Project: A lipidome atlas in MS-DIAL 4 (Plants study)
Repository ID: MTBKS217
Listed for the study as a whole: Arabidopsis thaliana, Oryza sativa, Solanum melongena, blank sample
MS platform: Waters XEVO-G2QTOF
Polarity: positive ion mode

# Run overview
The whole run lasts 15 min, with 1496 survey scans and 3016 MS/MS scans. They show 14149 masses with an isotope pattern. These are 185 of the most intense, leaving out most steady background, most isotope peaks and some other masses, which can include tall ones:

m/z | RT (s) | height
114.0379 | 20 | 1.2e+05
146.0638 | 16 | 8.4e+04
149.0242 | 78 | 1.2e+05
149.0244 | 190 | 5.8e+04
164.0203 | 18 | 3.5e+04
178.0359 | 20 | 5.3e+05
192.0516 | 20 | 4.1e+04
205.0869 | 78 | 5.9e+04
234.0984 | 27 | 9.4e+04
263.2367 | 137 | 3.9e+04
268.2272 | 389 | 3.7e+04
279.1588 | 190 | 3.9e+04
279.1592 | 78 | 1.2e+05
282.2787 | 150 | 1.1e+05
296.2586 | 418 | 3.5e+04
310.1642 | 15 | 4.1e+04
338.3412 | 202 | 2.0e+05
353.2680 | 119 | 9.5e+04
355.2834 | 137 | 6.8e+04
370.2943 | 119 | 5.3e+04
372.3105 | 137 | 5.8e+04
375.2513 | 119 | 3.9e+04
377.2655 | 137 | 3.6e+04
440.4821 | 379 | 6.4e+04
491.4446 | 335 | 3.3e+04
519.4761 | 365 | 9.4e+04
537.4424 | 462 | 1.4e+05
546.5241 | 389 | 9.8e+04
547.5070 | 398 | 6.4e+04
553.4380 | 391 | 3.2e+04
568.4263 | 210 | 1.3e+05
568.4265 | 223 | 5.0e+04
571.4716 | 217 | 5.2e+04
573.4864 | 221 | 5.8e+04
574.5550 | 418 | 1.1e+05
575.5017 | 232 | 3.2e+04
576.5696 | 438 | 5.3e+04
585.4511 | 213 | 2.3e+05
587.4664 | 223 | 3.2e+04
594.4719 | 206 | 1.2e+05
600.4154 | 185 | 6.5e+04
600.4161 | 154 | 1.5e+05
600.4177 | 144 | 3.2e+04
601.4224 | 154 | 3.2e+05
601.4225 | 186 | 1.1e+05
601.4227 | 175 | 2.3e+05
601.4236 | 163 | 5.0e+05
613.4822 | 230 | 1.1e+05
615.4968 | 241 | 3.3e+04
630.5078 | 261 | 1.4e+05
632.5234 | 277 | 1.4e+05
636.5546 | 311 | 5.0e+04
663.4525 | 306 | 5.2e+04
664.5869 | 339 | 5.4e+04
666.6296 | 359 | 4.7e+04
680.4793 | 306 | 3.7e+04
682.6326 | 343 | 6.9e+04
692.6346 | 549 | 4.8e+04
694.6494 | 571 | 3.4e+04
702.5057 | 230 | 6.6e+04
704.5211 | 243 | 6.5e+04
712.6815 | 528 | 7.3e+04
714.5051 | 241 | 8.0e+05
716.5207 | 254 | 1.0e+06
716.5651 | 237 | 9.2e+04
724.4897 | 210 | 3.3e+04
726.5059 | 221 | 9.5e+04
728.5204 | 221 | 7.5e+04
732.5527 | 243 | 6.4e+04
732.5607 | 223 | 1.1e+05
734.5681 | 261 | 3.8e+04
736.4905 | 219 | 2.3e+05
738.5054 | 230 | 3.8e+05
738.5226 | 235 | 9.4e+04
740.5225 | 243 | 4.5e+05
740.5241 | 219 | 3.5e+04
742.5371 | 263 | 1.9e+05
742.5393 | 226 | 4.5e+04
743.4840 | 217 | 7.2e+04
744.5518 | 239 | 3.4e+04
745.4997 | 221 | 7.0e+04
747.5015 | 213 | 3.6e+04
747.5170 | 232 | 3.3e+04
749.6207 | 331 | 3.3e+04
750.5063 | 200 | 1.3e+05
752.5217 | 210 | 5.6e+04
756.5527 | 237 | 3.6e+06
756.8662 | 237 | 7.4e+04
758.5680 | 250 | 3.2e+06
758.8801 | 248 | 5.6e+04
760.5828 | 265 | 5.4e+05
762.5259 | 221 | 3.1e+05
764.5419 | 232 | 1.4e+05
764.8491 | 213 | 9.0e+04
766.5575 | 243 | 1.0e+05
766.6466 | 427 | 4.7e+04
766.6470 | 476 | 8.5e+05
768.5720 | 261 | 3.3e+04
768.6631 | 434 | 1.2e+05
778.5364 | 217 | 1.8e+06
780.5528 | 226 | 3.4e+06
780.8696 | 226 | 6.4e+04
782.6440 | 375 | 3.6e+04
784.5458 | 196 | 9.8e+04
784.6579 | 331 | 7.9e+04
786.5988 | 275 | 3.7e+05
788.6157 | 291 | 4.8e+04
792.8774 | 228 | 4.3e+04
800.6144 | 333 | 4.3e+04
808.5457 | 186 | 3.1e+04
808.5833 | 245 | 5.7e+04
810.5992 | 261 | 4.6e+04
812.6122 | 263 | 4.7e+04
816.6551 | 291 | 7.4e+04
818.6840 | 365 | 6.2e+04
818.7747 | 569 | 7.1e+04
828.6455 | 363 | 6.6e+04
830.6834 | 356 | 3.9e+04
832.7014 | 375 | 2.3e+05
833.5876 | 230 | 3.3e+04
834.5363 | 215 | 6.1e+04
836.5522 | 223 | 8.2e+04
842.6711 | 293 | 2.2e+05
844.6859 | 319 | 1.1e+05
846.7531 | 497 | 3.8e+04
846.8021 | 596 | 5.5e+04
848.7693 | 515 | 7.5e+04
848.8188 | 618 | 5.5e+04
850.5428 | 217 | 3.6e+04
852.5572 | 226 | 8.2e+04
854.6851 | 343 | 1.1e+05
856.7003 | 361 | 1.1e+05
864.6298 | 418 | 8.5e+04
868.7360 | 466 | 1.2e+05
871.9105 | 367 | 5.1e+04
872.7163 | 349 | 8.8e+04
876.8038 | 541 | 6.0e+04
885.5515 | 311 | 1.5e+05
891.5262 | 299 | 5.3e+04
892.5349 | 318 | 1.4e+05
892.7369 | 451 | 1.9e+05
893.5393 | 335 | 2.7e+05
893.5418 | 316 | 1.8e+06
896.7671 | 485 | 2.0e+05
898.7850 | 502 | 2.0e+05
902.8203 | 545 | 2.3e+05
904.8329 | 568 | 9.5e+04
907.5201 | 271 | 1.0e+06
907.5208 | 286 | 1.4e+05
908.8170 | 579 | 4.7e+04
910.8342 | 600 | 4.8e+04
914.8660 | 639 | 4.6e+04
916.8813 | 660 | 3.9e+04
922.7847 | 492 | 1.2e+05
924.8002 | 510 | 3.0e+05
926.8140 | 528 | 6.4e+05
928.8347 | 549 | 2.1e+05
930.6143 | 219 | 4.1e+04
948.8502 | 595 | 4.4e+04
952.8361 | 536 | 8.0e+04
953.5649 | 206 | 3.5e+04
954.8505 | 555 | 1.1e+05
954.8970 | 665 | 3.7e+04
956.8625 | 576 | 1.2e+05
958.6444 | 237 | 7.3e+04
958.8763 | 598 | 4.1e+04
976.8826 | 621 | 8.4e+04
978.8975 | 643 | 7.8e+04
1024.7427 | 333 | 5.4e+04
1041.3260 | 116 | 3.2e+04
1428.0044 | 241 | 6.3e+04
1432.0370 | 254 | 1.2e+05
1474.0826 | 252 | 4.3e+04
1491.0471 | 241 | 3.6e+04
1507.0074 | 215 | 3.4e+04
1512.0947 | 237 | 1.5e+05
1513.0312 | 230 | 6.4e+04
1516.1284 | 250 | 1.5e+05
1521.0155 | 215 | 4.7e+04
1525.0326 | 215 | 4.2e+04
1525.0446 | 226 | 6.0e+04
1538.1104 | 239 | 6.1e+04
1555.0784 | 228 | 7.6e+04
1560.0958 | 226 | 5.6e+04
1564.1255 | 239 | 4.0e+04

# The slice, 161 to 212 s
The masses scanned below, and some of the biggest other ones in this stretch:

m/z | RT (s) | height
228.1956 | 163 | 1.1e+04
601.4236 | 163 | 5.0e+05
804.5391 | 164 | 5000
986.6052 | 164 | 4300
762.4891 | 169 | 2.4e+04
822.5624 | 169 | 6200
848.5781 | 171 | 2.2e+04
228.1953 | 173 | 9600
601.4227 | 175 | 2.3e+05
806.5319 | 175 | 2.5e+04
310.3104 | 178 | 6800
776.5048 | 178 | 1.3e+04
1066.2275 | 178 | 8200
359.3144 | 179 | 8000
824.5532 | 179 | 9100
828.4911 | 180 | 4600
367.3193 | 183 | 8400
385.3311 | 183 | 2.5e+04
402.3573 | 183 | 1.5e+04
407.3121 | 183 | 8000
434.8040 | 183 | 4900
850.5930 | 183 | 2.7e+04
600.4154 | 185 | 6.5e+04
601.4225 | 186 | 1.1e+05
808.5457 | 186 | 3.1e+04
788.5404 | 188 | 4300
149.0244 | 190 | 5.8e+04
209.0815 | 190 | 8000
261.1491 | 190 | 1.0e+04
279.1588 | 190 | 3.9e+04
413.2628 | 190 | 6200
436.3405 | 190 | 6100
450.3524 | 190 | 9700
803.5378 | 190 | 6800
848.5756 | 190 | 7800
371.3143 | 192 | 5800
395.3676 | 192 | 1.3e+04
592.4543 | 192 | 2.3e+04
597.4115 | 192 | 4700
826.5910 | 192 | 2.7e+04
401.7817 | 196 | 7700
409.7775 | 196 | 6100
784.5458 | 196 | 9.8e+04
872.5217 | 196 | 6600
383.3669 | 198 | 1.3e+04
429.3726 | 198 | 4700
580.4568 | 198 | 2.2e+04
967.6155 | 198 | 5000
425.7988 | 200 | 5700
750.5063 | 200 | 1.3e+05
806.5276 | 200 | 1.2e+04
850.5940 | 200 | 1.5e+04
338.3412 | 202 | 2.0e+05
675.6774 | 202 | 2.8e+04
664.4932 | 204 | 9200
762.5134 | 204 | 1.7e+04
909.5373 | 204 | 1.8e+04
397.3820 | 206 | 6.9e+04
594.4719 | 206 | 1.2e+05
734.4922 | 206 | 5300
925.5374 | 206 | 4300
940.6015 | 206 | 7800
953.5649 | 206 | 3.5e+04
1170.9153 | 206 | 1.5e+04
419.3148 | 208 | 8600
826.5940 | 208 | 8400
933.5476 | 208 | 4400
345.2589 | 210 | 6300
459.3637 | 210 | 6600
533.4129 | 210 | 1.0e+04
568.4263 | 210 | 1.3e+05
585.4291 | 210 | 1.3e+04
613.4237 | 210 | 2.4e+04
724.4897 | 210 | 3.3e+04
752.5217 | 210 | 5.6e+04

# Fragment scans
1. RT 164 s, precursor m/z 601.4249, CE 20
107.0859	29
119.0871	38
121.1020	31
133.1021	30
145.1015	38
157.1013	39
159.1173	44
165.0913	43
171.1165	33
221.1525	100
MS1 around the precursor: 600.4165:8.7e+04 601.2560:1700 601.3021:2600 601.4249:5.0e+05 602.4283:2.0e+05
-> Composition C40H57O4+; not identified further. Likely class: Prenol lipids.
Fragment ions:
  107.0859 C8H11+
  119.0871 C9H11+
  133.1021 C10H13+
  145.1015 C11H13+
  157.1013 C12H13+
  159.1173 C12H15+
  165.0913 C10H13O2+
  171.1165 C13H15+

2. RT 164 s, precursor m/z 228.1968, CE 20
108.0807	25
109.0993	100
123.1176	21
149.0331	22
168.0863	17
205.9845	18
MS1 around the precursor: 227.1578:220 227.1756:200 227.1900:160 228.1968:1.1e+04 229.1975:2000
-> Fragments with one fitting formula: 123.1176 C9H15+.

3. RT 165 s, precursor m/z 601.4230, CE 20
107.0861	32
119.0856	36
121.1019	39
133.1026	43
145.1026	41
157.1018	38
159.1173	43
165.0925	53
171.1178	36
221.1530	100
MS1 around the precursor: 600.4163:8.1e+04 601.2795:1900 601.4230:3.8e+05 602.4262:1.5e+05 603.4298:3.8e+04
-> Composition C40H57O4+; not identified further. Likely class: Prenol lipids.
Fragment ions:
  107.0861 C8H11+
  119.0856 C9H11+
  133.1026 C10H13+
  145.1026 C11H13+
  157.1018 C12H13+
  159.1173 C12H15+
  165.0925 C10H13O2+
  171.1178 C13H15+
  221.1530 C14H21O2+

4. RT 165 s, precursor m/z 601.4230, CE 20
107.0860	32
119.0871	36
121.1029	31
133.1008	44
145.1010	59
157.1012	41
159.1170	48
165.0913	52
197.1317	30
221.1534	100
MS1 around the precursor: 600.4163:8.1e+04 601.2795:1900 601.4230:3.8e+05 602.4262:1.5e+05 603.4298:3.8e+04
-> Composition C40H57O4+; not identified further. Likely class: Prenol lipids.
Fragment ions:
  107.0860 C8H11+
  119.0871 C9H11+
  133.1008 C10H13+
  145.1010 C11H13+
  157.1012 C12H13+
  159.1170 C12H15+
  165.0913 C10H13O2+
  221.1534 C14H21O2+

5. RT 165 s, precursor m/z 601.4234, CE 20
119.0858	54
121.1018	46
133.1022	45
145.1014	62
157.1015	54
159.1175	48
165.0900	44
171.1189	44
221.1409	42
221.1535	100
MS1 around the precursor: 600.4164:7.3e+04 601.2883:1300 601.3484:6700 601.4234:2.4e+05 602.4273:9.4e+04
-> Composition C40H57O4+; not identified further. Likely class: Prenol lipids.
Fragment ions:
  119.0858 C9H11+
  133.1022 C10H13+
  145.1014 C11H13+
  157.1015 C12H13+
  159.1175 C12H15+
  221.1535 C14H21O2+

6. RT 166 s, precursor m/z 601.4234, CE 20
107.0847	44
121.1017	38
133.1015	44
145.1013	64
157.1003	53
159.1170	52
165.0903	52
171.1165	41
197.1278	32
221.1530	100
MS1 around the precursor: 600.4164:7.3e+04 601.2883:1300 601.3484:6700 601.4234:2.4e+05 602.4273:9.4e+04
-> Composition C40H57O4+; not identified further. Likely class: Prenol lipids.
Fragment ions:
  133.1015 C10H13+
  145.1013 C11H13+
  159.1170 C12H15+
  171.1165 C13H15+
  221.1530 C14H21O2+

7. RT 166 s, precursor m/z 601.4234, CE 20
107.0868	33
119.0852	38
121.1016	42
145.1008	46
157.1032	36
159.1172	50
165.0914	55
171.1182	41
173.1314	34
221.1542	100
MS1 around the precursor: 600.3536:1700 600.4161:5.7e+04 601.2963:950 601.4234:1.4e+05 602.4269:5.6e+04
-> Composition C40H57O4+; not identified further. Likely class: Prenol lipids.
Fragment ions:
  107.0868 C8H11+
  119.0852 C9H11+
  145.1008 C11H13+
  159.1172 C12H15+
  165.0914 C10H13O2+
  171.1182 C13H15+
  221.1542 C14H21O2+

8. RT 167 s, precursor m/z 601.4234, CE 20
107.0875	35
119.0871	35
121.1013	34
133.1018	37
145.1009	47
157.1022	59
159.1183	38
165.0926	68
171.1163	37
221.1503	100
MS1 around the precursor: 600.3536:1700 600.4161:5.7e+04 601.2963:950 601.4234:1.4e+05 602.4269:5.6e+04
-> Composition C40H57O4+; not identified further. Likely class: Prenol lipids.
Fragment ions:
  119.0871 C9H11+
  133.1018 C10H13+
  145.1009 C11H13+
  157.1022 C12H13+
  159.1183 C12H15+
  165.0926 C10H13O2+

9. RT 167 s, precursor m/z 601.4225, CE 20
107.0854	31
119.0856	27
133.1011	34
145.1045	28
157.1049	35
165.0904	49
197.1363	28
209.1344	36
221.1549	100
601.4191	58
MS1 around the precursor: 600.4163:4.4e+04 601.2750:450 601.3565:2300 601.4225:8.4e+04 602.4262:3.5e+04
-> Fragments with one fitting formula: 133.1011 C10H13+, 119.0856 C9H11+, 107.0854 C8H11+.

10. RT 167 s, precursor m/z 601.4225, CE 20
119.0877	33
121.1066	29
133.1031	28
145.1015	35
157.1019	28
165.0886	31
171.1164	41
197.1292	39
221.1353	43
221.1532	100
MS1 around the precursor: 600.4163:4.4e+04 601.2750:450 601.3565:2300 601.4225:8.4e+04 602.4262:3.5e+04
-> Composition C40H57O4+; not identified further.

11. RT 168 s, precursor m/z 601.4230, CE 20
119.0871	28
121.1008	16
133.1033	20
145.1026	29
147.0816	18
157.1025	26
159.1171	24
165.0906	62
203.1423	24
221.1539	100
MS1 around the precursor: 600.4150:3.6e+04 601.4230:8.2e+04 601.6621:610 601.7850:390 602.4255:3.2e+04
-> Composition C40H57O4+; not identified further. Likely class: Prenol lipids.
Fragment ions:
  119.0871 C9H11+
  145.1026 C11H13+
  147.0816 C10H11O+
  157.1025 C12H13+
  159.1171 C12H15+
  165.0906 C10H13O2+
  221.1539 C14H21O2+

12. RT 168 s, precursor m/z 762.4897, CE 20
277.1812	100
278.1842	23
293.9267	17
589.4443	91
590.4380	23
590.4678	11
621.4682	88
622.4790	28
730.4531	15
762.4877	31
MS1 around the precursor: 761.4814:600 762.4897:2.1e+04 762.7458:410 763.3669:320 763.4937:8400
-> Tentatively the lipid PE 34:3;O3 (C39H72NO11P, [M+H]+).
Fragment ions:
  277.1812 C17H25O3+
  589.4443 C36H62O4P+
  590.4678 C32H64NO8+
  621.4682 C37H66O5P+
  622.4790 C33H69NO7P+
  762.4877 C39H73NO11P+ precursor

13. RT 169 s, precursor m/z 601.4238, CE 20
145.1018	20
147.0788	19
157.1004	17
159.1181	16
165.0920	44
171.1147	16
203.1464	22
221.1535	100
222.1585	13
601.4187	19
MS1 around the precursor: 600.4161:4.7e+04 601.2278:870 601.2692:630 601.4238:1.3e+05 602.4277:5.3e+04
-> Composition C40H57O4+; not identified further. Likely class: Prenol lipids.
Fragment ions:
  145.1018 C11H13+
  159.1181 C12H15+
  165.0920 C10H13O2+
  221.1535 C14H21O2+

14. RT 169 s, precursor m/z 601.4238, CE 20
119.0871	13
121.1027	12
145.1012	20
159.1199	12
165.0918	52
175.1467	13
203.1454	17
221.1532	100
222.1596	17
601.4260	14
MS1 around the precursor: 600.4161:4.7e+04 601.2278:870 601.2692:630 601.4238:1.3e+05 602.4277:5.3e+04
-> Composition C40H57O4+; not identified further. Likely class: Prenol lipids.
Fragment ions:
  119.0871 C9H11+
  145.1012 C11H13+
  165.0918 C10H13O2+
  221.1532 C14H21O2+
  601.4260 C40H57O4+ precursor

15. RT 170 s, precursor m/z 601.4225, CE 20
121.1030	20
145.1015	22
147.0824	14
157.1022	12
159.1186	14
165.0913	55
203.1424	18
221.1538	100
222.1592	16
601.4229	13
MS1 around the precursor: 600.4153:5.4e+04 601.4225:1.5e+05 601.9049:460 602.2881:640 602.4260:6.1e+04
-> Composition C40H57O4+; not identified further. Likely class: Prenol lipids.
Fragment ions:
  145.1015 C11H13+
  157.1022 C12H13+
  159.1186 C12H15+
  165.0913 C10H13O2+
  221.1538 C14H21O2+
  601.4229 C40H57O4+ precursor

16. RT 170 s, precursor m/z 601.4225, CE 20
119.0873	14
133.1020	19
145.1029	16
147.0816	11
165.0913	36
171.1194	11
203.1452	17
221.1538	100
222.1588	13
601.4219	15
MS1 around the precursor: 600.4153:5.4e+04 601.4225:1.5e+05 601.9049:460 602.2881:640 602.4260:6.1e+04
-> Composition C40H57O4+; not identified further. Likely class: Prenol lipids.
Fragment ions:
  133.1020 C10H13+
  145.1029 C11H13+
  147.0816 C10H11O+
  165.0913 C10H13O2+
  203.1452 C14H19O+
  221.1538 C14H21O2+
  601.4219 C40H57O4+ precursor

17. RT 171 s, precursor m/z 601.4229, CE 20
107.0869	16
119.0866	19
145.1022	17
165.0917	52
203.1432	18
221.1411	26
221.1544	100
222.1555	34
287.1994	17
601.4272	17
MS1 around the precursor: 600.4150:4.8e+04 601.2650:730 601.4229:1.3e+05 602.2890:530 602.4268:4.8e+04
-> Composition C40H57O4+; not identified further. Likely class: Prenol lipids.
Fragment ions:
  107.0869 C8H11+
  119.0866 C9H11+
  145.1022 C11H13+
  165.0917 C10H13O2+
  203.1432 C14H19O+
  221.1544 C14H21O2+
  601.4272 C40H57O4+ precursor

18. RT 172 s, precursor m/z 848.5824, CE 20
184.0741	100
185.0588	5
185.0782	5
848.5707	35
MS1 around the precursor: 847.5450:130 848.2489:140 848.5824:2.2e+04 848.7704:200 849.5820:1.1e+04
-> Ion C48H83NO9P+, likely [M+H]+ of C48H82NO9P; structure open. Likely class: Glycerophospholipids.
Fragment ions:
  184.0741 C5H15NO4P+
  185.0588 C5H14O5P+

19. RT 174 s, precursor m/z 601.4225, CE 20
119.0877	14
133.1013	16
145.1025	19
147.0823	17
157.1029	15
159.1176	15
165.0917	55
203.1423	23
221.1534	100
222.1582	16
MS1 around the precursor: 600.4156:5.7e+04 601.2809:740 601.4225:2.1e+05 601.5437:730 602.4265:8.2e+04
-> Composition C40H57O4+; not identified further. Likely class: Prenol lipids.
Fragment ions:
  133.1013 C10H13+
  145.1025 C11H13+
  157.1029 C12H13+
  159.1176 C12H15+
  165.0917 C10H13O2+
  221.1534 C14H21O2+

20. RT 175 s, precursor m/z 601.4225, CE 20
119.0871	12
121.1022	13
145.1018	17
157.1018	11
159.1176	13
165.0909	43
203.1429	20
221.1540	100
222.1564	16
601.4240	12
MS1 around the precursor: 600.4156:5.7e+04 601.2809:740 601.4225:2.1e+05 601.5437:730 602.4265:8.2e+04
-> Composition C40H57O4+; not identified further. Likely class: Prenol lipids.
Fragment ions:
  119.0871 C9H11+
  145.1018 C11H13+
  157.1018 C12H13+
  159.1176 C12H15+
  165.0909 C10H13O2+
  203.1429 C14H19O+
  221.1540 C14H21O2+
  601.4240 C40H57O4+ precursor

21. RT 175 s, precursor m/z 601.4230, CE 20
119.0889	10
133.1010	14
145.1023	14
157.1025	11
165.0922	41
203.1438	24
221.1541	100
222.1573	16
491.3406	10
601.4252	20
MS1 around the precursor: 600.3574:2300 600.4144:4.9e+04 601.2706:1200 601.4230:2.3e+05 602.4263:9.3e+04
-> Composition C40H57O4+; not identified further. Likely class: Prenol lipids.
Fragment ions:
  133.1010 C10H13+
  145.1023 C11H13+
  157.1025 C12H13+
  165.0922 C10H13O2+
  203.1438 C14H19O+
  221.1541 C14H21O2+
  601.4252 C40H57O4+ precursor

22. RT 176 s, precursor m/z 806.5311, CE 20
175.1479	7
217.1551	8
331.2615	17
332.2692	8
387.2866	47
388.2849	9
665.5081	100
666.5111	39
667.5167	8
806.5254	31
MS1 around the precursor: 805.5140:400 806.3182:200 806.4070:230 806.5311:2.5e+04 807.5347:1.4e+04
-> Likely the lipid PE 40:7;O (C45H76NO9P, [M+H]+). A better scan would help confirm this.
Fragment ions:
  175.1479 C13H19+
  388.2849 C24H38NO3+
  665.5081 C43H70O3P+

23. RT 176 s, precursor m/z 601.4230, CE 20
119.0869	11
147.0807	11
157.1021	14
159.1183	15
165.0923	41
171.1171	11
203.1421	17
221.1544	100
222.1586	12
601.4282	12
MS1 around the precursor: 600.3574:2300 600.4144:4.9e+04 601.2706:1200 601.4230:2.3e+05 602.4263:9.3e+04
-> Composition C40H57O4+; not identified further. Likely class: Prenol lipids.
Fragment ions:
  119.0869 C9H11+
  147.0807 C10H11O+
  157.1021 C12H13+
  159.1183 C12H15+
  165.0923 C10H13O2+
  171.1171 C13H15+
  221.1544 C14H21O2+
  601.4282 C40H57O4+ precursor

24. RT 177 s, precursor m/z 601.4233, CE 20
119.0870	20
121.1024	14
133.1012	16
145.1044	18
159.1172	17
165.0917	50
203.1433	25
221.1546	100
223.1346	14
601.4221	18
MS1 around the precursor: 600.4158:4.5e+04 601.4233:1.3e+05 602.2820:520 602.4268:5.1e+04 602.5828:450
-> Composition C40H57O4+; not identified further. Likely class: Prenol lipids.
Fragment ions:
  119.0870 C9H11+
  133.1012 C10H13+
  159.1172 C12H15+
  165.0917 C10H13O2+
  203.1433 C14H19O+
  221.1546 C14H21O2+
  223.1346 C13H19O3+
  601.4221 C40H57O4+ precursor

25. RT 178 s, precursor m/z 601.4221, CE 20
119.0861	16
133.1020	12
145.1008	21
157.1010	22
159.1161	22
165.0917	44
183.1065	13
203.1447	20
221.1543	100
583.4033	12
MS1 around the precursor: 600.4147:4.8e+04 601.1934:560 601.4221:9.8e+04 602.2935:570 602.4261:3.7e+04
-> Composition C40H57O4+; not identified further. Likely class: Prenol lipids.
Fragment ions:
  119.0861 C9H11+
  133.1020 C10H13+
  145.1008 C11H13+
  157.1010 C12H13+
  165.0917 C10H13O2+
  203.1447 C14H19O+
  221.1543 C14H21O2+

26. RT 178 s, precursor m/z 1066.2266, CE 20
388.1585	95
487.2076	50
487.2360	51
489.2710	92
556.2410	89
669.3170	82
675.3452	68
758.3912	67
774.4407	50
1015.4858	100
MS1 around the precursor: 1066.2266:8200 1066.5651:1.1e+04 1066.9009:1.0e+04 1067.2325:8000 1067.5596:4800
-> Likely multiply charged ion. This ion alone may not settle the call. The spectrum may be mixed.

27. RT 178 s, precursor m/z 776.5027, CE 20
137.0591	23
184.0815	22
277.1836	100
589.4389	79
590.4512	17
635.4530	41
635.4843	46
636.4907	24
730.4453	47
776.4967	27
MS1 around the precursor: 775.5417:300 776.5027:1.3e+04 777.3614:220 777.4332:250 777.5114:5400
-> Mass differences fit C2H8NO4P to 635.4843.

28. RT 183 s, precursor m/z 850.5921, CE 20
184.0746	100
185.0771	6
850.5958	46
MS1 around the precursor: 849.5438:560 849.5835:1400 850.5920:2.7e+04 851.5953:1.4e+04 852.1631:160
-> Ion C48H85NO9P+, likely [M+H]+ of C48H84NO9P; structure open. Likely class: Glycerophospholipids.
Fragment ions:
  184.0746 C5H15NO4P+
  850.5958 C48H85NO9P+ precursor

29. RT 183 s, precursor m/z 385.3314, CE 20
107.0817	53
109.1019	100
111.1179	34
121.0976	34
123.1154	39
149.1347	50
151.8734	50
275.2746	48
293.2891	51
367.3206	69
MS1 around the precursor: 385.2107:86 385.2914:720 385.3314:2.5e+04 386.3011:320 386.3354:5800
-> Likely the lipid MG 20:1 (C23H44O4, [M+H]+). Much of the strong signal is not assigned to this ion.

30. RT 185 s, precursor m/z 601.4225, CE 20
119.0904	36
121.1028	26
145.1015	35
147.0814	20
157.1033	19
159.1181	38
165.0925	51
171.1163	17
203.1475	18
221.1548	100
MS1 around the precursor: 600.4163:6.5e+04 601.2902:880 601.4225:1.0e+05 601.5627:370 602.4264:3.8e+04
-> Composition C40H57O4+; not identified further. Likely class: Prenol lipids.
Fragment ions:
  145.1015 C11H13+
  147.0814 C10H11O+
  159.1181 C12H15+
  165.0925 C10H13O2+
  171.1163 C13H15+
  221.1548 C14H21O2+

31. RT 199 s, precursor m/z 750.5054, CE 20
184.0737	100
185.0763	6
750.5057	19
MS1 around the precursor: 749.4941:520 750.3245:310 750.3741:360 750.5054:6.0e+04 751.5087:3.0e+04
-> Ion C42H73NO8P+, likely [M+H]+ of C42H72NO8P; structure open. Likely class: Glycerophospholipids.
Fragment ions:
  184.0737 C5H15NO4P+
  750.5057 C42H73NO8P+ precursor

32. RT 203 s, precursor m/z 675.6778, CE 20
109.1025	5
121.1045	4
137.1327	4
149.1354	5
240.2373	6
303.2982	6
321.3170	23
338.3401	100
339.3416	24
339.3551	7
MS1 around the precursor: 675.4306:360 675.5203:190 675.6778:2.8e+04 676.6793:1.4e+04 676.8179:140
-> Composition C44H87N2O2+; not identified further. A better scan would help confirm this.

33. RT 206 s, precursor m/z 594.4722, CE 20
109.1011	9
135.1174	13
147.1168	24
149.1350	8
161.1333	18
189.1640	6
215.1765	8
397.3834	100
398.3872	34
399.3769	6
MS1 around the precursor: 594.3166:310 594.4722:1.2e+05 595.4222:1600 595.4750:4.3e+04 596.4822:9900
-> [M+NH4]+ of C35H60O6; a weak lead is Daucosterol, CCC(CCC(C)C1CCC2C3CC=C4CC(OC5OC(CO)C(O)C(O)C5O)CCC4(C)C3CCC12C)C(C)C or something close to it. Likely class: Steroids and steroid derivatives.
Fragment ions:
  109.1011 C8H13+
  147.1168 C11H15+
  161.1333 C12H17+
  189.1640 C14H21+
  397.3834 C29H49+

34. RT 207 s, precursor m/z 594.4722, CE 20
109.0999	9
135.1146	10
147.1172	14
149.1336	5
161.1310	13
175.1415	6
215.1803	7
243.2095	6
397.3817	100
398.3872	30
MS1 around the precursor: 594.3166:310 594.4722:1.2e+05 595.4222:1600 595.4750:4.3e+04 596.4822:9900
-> Likely Daucosterol, CCC(CCC(C)C1CCC2C3CC=C4CC(OC5OC(CO)C(O)C(O)C5O)CCC4(C)C3CCC12C)C(C)C or a close isomer (C35H60O6, [M+NH4]+). Likely class: Steroids and steroid derivatives. A better scan would help confirm this.
Fragment ions:
  147.1172 C11H15+
  149.1336 C11H17+
  215.1803 C16H23+
  397.3817 C29H49+
Possible structures for C35H60O6 [M+NH4]+ (probability):
  0.24 Daucosterol, CCC(CCC(C)C1CCC2C3CC=C4CC(OC5OC(CO)C(O)C(O)C5O)CCC4(C)C3CCC12C)C(C)C
  0.10 CCC(CCC(C)C1CCC2C3CC=C4C(OC5OC(CO)C(O)C(O)C5O)CCCC4(C)C3CCC12C)C(C)C
  0.04 CCC(CCC(C)C1CCC2C3CC=C4CC(OC5OC(O)C(O)C(O)C5CO)CCC4(C)C3CCC12C)C(C)C
  0.62 none of these

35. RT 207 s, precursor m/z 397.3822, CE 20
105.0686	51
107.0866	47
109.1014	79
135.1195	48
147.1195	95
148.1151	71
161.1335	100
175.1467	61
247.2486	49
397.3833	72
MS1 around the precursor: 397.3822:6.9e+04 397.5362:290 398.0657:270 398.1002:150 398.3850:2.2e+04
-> Appears at about the same time as scan 34, whose fragments include this mass, so it may be a piece broken off in the ion source. From this scan alone: Tentative composition C29H49+. May be an in-source fragment.

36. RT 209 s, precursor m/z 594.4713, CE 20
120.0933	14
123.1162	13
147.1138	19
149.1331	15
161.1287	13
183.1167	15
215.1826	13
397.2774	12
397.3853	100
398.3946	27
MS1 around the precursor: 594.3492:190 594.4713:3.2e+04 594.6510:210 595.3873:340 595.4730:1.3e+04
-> Likely Daucosterol, CCC(CCC(C)C1CCC2C3CC=C4CC(OC5OC(CO)C(O)C(O)C5O)CCC4(C)C3CCC12C)C(C)C or a close isomer (C35H60O6, [M+NH4]+). Likely class: Steroids and steroid derivatives.
Fragment ions:
  120.0933 C9H12+•
  149.1331 C11H17+
  183.1167 C14H15+
  397.3853 C29H49+
  398.3946 C29H50+•
Possible structures for C35H60O6 [M+NH4]+ (probability):
  0.36 Daucosterol, CCC(CCC(C)C1CCC2C3CC=C4CC(OC5OC(CO)C(O)C(O)C5O)CCC4(C)C3CCC12C)C(C)C
  0.04 CCC(CCC(C)C1CCC2C3CC=C4CC(OC5OC(O)C(O)C(O)C5CO)CCC4(C)C3CCC12C)C(C)C
  0.04 CCC(CCC(C)C1CCC2C3CC=C4CC(OC5OC(OC)C(O)C(O)C5O)CCC4(C)C3CCC12C)C(C)C
  0.03 CC(C)C(C)CCCC(C)C1CCC2C3CC=C4CC(OC5OC(CO)C(O)C(O)C5O)CCC4(C)C3CCC12C (in silico)
  0.53 none of these

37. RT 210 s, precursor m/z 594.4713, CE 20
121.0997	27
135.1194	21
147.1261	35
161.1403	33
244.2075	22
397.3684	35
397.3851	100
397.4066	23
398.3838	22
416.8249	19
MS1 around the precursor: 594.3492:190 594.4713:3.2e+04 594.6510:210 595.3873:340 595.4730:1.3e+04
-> Tentative composition C35H64NO6+. Likely class: Steroids and steroid derivatives.
Fragment ions:
  244.2075 C17H26N+
  397.3684 C25H49O3+
  397.3851 C29H49+
  397.4066 C26H53O2+

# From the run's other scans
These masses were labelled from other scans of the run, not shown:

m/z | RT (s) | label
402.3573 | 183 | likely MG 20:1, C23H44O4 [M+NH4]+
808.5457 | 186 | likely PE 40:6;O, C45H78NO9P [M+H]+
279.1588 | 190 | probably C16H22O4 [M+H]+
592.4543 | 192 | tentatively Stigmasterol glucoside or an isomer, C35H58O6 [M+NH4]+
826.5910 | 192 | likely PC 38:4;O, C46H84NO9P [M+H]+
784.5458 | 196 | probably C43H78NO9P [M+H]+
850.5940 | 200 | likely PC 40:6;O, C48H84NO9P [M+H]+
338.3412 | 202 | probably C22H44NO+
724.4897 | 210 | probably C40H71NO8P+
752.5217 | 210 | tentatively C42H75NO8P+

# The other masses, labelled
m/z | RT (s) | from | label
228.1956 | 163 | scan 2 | unknown
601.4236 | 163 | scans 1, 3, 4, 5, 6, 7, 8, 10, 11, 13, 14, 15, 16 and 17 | C40H57O4+
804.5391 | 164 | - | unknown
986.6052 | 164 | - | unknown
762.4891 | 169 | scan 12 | tentatively PE 34:3;O3, C39H72NO11P [M+H]+
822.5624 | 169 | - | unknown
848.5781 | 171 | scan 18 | probably C48H82NO9P [M+H]+
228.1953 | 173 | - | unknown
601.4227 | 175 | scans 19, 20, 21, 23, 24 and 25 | C40H57O4+
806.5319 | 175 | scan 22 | likely PE 40:7;O, C45H76NO9P [M+H]+
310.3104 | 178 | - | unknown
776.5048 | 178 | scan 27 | unknown
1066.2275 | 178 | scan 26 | probably a multiply charged ion
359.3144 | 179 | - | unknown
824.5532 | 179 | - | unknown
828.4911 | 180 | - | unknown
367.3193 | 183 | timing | probably [M+H-H2O]+ of the molecule that gives 385.3311 (likely MG 20:1)
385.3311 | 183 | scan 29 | likely MG 20:1, C23H44O4 [M+H]+ (the spectrum may be mixed)
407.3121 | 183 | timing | probably [M+Na]+ of the molecule that gives 385.3311 (likely MG 20:1)
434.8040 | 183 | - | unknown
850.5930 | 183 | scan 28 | probably C48H84NO9P [M+H]+
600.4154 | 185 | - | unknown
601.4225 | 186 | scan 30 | C40H57O4+
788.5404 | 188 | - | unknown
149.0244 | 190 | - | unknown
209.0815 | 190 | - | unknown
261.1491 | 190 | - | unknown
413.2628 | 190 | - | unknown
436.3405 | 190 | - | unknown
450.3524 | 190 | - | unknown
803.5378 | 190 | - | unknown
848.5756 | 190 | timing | probably [M+Na]+ of the molecule that gives 826.5910 (likely PC 38:4;O)
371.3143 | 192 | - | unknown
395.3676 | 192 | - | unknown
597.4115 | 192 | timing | probably [M+Na]+ of the molecule that gives 592.4543 (tentatively Stigmasterol glucoside or an isomer)
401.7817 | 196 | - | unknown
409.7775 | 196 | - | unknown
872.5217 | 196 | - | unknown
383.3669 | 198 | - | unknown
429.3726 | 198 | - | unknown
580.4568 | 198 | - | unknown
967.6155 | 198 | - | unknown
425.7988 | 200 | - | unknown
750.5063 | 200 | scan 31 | probably C42H72NO8P [M+H]+
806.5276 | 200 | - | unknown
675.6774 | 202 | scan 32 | probably C44H87N2O2+
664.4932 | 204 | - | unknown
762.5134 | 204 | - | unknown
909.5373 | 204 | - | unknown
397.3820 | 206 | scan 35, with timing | C29H49+, probably an in-source fragment of the molecule that gives 594.4719 (likely Daucosterol or an isomer)
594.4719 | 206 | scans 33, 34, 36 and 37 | likely Daucosterol or an isomer, C35H60O6 [M+NH4]+
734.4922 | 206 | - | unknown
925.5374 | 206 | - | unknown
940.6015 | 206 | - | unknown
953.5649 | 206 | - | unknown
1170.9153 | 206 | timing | probably [2M+NH4]+ of the molecule that gives 594.4719 (likely Daucosterol or an isomer)
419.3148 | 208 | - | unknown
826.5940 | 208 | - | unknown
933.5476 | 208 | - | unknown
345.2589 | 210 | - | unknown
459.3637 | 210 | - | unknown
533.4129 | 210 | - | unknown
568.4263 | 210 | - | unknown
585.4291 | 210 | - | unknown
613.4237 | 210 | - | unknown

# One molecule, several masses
- At 183 s, 3 masses probably come from one molecule, likely MG 20:1 (C23H44O4): 385.3311 [M+H]+, 407.3121 [M+Na]+ and 367.3193 [M+H-H2O]+.
- At 192 s, 2 masses probably come from one molecule, likely PC 38:4;O (C46H84NO9P): 826.5910 [M+H]+ and 848.5756 [M+Na]+.
- At 192 s, 2 masses probably come from one molecule, tentatively Stigmasterol glucoside or an isomer (C35H58O6): 592.4543 [M+NH4]+ and 597.4115 [M+Na]+.
- At 206 s, 3 masses probably come from one molecule, likely Daucosterol or an isomer (C35H60O6): 594.4719 [M+NH4]+, 1170.9153 [2M+NH4]+ and 397.3820 fragment.